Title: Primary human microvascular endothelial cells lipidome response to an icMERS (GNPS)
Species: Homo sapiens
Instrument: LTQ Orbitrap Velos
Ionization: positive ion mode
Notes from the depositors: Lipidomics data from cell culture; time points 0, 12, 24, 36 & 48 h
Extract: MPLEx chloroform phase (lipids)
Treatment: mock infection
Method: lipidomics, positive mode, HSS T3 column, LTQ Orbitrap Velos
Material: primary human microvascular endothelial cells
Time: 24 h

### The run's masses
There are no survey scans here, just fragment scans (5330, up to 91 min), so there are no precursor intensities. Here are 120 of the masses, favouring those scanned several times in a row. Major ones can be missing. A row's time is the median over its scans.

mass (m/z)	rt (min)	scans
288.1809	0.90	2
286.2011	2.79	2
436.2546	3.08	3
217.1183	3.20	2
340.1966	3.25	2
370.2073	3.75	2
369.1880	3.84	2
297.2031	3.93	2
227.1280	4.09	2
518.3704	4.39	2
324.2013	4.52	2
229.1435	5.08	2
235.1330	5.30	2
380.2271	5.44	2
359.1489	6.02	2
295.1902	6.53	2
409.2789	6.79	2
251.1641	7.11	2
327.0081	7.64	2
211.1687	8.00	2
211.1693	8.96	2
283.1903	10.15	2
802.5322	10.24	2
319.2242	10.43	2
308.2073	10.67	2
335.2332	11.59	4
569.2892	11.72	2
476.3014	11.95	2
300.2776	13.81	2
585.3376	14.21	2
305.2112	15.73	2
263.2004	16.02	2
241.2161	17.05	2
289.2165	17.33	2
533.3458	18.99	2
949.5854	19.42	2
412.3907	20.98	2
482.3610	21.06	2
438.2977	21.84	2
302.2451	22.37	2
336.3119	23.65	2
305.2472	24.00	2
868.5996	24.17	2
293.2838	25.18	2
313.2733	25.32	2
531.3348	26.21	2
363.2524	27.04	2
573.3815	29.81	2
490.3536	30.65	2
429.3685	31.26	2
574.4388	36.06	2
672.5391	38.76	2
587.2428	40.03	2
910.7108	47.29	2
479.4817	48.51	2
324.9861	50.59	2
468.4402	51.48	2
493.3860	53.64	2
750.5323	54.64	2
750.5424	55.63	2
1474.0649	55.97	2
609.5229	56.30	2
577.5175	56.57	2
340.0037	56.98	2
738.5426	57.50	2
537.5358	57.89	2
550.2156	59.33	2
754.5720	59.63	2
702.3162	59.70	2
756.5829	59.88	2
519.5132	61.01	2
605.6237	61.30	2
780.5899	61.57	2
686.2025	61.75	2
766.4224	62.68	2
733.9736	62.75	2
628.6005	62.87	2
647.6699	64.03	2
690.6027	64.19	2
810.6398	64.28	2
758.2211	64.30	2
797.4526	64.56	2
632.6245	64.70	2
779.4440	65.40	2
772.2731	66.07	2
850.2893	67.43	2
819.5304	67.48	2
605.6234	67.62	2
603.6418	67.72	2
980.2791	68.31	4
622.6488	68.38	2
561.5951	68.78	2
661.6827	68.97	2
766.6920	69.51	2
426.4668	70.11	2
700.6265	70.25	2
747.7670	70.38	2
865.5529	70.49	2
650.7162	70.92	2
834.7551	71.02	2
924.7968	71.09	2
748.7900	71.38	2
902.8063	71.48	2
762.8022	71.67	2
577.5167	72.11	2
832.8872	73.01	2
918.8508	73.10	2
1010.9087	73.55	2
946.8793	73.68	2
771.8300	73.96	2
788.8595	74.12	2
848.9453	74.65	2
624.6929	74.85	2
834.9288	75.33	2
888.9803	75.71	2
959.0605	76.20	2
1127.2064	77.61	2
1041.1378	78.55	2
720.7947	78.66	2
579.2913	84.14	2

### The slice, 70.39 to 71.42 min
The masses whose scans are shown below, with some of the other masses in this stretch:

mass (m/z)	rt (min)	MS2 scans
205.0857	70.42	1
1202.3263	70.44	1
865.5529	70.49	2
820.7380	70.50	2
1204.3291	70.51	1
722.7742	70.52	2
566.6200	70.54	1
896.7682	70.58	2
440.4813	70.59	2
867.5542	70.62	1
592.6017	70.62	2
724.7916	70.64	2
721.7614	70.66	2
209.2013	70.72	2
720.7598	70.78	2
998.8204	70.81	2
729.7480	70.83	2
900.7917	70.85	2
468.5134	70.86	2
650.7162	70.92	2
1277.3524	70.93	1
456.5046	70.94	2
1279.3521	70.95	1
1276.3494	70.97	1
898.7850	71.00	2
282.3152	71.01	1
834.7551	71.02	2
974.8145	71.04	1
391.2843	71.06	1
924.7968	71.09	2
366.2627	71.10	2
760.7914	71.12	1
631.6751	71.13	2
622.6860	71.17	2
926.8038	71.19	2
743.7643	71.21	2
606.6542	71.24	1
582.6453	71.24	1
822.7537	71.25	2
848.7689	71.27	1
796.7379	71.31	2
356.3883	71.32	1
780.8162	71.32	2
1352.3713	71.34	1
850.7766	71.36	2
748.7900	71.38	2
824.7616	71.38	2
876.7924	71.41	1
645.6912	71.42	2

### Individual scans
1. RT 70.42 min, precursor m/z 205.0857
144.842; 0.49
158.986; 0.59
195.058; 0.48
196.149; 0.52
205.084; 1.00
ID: Ion formula probably C12H13O3+.

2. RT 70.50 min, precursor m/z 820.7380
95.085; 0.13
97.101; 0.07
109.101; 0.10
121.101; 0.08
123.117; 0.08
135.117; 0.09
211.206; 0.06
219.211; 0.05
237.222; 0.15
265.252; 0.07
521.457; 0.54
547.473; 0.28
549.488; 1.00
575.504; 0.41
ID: [M+NH4]+ of TG 48:2, C51H94O6 (rule-based lipid annotation).
Peak formulas, by exact mass:
575.504 = C37H67O4+
549.488 = C35H65O4+
547.473 = C35H63O4+
521.457 = C33H61O4+
265.252 = C18H33O+
237.222 = C16H29O+
219.211 = C16H27+
211.206 = C14H27O+
135.117 = C10H15+
123.117 = C9H15+
121.101 = C9H13+
109.101 = C8H13+
97.101 = C7H13+
95.085 = C7H11+

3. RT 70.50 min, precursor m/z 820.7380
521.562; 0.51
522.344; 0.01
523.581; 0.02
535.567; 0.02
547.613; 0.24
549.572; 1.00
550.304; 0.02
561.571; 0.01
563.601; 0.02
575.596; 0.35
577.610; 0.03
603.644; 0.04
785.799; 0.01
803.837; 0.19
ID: Ion formula C51H98NO6+; adduct and structure open. A better scan would help confirm this.

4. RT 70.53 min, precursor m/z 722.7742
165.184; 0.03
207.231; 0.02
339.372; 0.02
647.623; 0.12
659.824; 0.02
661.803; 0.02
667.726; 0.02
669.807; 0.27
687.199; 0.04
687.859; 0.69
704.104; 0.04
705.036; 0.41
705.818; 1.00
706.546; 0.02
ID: Ion formula probably C48H100NO2+. A better scan would help confirm this. Much of the strong signal is not assigned to this ion.

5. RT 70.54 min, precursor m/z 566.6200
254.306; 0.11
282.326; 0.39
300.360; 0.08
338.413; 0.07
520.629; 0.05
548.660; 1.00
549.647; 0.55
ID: Likely inorganic or metal-containing ion. Estimated probability 0.80.

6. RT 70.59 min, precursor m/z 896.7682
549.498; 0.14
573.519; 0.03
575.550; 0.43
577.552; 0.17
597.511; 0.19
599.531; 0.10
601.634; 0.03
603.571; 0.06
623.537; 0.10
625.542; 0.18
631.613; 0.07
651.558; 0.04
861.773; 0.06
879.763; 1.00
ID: Ion formula C57H102NO6+; adduct and structure open.

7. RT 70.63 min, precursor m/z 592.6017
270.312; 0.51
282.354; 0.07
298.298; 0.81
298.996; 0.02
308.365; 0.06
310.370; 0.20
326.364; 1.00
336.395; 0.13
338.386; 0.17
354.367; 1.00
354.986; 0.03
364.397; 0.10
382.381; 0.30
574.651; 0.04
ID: Ion formula probably C39H78NO2+. A better scan would help confirm this. Much of the strong signal is not assigned to this ion.

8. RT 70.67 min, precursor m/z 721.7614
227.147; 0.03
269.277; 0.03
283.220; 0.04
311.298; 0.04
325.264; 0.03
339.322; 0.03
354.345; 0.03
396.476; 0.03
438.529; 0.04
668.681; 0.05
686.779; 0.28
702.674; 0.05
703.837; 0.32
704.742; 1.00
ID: Ion formula probably C48H98NO2+. The selected precursor is its M+1 isotope peak. Estimated probability 0.52.

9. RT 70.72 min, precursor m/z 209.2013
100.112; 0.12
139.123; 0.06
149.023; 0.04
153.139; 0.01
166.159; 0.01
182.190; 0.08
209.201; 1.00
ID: Likely formula C13H24N2 ([M+H]+, ion C13H25N2+). Estimated probability 0.81.
Peak formulas, by exact mass:
209.201 = C13H25N2+ precursor
182.190 = C12H24N+ loss of HCN
166.159 = C11H20N+ loss of C2H5N
153.139 = C9H17N2+ loss of C4H8
139.123 = C8H15N2+ loss of C5H10
100.112 = C6H14N+

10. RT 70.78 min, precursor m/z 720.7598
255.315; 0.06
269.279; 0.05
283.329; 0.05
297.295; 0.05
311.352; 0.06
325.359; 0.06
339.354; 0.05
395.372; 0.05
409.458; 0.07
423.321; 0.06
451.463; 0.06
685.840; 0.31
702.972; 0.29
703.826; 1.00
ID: Ion formula probably C48H98NO2+. A better scan would help confirm this. Much of the strong signal is not assigned to this ion.

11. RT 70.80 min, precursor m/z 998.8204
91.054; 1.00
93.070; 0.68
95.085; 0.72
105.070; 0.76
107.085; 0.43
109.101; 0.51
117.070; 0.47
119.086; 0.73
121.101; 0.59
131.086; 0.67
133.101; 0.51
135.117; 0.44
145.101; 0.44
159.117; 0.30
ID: Ion formula probably C65H108NO6+.
Peak formulas, by exact mass:
159.117 = C12H15+
145.101 = C11H13+
135.117 = C10H15+
133.101 = C10H13+
131.086 = C10H11+
121.101 = C9H13+
119.086 = C9H11+
117.070 = C9H9+
109.101 = C8H13+
107.085 = C8H11+
105.070 = C8H9+
95.085 = C7H11+
93.070 = C7H9+
91.054 = C7H7+

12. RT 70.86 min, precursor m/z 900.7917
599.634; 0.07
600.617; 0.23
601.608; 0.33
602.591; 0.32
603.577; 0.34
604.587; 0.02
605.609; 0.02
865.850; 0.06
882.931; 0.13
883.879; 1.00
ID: Ion formula probably C57H104NO6+. The selected precursor is its M+2 isotope peak.

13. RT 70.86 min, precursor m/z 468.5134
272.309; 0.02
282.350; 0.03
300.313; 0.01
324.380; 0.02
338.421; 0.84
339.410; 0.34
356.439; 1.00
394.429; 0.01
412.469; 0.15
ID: Ion formula C31H66NO+; adduct and structure open. A better scan would help confirm this. Much of the strong signal is not assigned to this ion.

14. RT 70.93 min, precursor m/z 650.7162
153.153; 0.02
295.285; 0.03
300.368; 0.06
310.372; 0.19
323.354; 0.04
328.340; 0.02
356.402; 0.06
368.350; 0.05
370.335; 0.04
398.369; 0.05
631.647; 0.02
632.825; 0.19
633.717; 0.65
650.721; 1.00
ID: Ion formula probably C44H92NO+. A better scan would help confirm this. Estimated probability 0.69.

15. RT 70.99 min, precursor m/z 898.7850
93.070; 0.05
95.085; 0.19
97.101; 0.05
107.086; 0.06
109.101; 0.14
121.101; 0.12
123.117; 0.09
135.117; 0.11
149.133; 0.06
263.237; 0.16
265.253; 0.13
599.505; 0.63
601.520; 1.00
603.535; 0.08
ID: Level 3: TG 54:5 | C57H100O6 | [M+NH4]+.
Peak formulas, by exact mass:
603.535 = C39H71O4+
601.520 = C39H69O4+
599.505 = C39H67O4+
265.253 = C18H33O+
263.237 = C18H31O+
149.133 = C11H17+
135.117 = C10H15+
123.117 = C9H15+
121.101 = C9H13+
109.101 = C8H13+
107.086 = C8H11+
97.101 = C7H13+
95.085 = C7H11+
93.070 = C7H9+

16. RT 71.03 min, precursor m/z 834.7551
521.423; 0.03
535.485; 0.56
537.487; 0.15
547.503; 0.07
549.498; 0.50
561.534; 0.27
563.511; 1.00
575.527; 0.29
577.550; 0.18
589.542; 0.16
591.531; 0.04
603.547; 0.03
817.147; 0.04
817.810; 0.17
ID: Ion formula probably C52H100NO6+.

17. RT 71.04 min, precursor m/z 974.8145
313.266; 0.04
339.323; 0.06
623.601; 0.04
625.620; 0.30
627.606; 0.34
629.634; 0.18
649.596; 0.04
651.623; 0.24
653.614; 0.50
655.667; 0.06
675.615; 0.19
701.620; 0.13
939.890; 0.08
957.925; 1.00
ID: Ion formula probably C63H108NO6+.

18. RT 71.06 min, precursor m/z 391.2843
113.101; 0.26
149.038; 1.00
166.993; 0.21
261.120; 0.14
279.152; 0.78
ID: Ion formula probably C24H39O4+. Much of the strong signal is not assigned to this ion.

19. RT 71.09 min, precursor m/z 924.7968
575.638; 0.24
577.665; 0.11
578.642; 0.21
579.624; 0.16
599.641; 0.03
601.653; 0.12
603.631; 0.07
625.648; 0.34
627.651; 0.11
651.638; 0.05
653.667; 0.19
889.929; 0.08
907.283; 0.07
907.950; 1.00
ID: Ion formula probably C59H106NO6+. A better scan would help confirm this.

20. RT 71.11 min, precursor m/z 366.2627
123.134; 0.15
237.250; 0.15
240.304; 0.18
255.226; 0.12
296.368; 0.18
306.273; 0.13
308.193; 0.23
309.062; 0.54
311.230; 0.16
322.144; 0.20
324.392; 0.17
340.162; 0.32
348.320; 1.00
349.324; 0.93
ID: Ion formula probably C21H36NO4+. A better scan would help confirm this. Much of the strong signal is not assigned to this ion.

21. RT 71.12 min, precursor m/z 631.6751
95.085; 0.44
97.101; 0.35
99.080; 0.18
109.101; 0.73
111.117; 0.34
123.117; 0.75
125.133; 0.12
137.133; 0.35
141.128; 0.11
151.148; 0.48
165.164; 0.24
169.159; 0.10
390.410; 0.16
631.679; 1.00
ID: Ion formula probably C44H87O+. Estimated probability 0.59.
Peak formulas, by exact mass:
631.679 = C44H87O+ precursor
169.159 = C11H21O+
165.164 = C12H21+
151.148 = C11H19+
141.128 = C9H17O+
137.133 = C10H17+
125.133 = C9H17+
123.117 = C9H15+
111.117 = C8H15+
109.101 = C8H13+
99.080 = C6H11O+
97.101 = C7H13+
95.085 = C7H11+

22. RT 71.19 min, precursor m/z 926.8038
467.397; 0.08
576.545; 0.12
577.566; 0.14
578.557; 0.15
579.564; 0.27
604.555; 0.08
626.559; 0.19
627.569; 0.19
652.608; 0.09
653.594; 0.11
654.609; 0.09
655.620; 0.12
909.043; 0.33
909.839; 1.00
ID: Ion formula probably C59H106NO6+. The selected precursor is its M+2 isotope peak.

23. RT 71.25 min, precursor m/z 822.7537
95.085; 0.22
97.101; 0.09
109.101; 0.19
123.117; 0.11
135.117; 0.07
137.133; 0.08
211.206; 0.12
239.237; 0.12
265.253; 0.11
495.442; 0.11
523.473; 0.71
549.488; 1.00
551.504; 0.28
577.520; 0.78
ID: triacylglycerol; TG 48:1; C51H96O6; [M+NH4]+.
Peak formulas, by exact mass:
577.520 = C37H69O4+
551.504 = C35H67O4+
549.488 = C35H65O4+
523.473 = C33H63O4+
495.442 = C31H59O4+
265.253 = C18H33O+
239.237 = C16H31O+
211.206 = C14H27O+
137.133 = C10H17+
135.117 = C10H15+
123.117 = C9H15+
109.101 = C8H13+
97.101 = C7H13+
95.085 = C7H11+

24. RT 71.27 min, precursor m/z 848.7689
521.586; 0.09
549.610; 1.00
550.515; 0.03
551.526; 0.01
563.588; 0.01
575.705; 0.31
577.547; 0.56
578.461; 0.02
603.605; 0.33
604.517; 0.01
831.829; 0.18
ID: Ion formula probably C53H102NO6+.

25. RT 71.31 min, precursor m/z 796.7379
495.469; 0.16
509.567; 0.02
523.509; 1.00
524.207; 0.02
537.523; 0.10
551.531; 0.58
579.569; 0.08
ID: Ion formula probably C49H98NO6+.
Peak formulas, by exact mass:
537.523 = C35H69O3+
523.509 = C34H67O3+

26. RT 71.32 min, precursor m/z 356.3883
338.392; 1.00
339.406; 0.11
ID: Ion formula C23H50NO+; adduct and structure open. A better scan would help confirm this. Much of the strong signal is not assigned to this ion.

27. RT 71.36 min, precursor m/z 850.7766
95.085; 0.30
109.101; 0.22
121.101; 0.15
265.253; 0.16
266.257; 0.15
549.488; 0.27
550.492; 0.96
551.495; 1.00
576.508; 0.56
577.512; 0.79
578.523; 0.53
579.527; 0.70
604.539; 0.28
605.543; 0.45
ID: Ion formula probably C53H102NO6+. The selected precursor is its M+2 isotope peak.

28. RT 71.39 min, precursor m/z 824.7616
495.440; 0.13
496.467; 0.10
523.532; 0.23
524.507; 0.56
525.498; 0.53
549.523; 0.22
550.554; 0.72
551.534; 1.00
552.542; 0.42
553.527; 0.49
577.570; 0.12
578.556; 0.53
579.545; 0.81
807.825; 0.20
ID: Ion formula probably C51H100NO6+. The selected precursor is its M+2 isotope peak.

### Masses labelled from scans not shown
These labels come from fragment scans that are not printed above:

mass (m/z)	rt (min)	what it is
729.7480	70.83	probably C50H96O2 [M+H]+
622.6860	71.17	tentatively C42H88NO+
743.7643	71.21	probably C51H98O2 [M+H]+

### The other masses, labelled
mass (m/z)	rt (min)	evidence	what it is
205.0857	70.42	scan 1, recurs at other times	tentatively C12H13O3+ (perhaps background, or a peak's tail)
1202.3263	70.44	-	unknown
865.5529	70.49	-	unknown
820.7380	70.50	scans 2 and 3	TG 48:2, C51H94O6 [M+NH4]+
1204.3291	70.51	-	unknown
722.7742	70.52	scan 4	tentatively C48H100NO2+ (the spectrum may be mixed)
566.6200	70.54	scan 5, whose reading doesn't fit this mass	unknown
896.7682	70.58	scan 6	probably C57H102NO6+
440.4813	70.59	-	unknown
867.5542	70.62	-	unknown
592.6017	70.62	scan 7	tentatively C39H78NO2+ (the spectrum may be mixed)
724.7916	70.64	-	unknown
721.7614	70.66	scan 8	perhaps an isotope peak of C48H98NO2+
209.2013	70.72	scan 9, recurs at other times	probably C13H24N2 [M+H]+ (perhaps background, or a peak's tail)
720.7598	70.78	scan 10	tentatively C48H98NO2+ (the spectrum may be mixed)
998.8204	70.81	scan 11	tentatively C65H108NO6+
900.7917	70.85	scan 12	perhaps an isotope peak of C57H104NO6+
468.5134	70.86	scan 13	probably C31H66NO+ (the spectrum may be mixed)
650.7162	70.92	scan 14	tentatively C44H92NO+
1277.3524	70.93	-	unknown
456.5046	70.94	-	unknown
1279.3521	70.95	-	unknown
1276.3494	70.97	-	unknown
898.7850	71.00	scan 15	TG 54:5, C57H100O6 [M+NH4]+
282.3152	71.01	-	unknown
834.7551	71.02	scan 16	tentatively C52H100NO6+
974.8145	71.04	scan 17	tentatively C63H108NO6+
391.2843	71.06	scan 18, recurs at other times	tentatively C24H39O4+ (the spectrum may be mixed) (perhaps background, or a peak's tail)
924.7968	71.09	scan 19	tentatively C59H106NO6+
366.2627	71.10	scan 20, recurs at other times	tentatively C21H36NO4+ (the spectrum may be mixed) (perhaps background, or a peak's tail)
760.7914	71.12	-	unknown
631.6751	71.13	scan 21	tentatively C44H87O+
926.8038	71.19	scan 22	perhaps an isotope peak of C59H106NO6+
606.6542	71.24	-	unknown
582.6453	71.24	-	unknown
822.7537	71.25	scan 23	TG 48:1, C51H96O6 [M+NH4]+
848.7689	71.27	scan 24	tentatively C53H102NO6+
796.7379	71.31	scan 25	tentatively C49H98NO6+
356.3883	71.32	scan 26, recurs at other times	probably C23H50NO+ (the spectrum may be mixed) (perhaps background, or a peak's tail)
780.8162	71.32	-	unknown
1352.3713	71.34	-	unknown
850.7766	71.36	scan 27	perhaps an isotope peak of C53H102NO6+
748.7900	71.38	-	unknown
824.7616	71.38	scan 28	perhaps an isotope peak of C51H100NO6+
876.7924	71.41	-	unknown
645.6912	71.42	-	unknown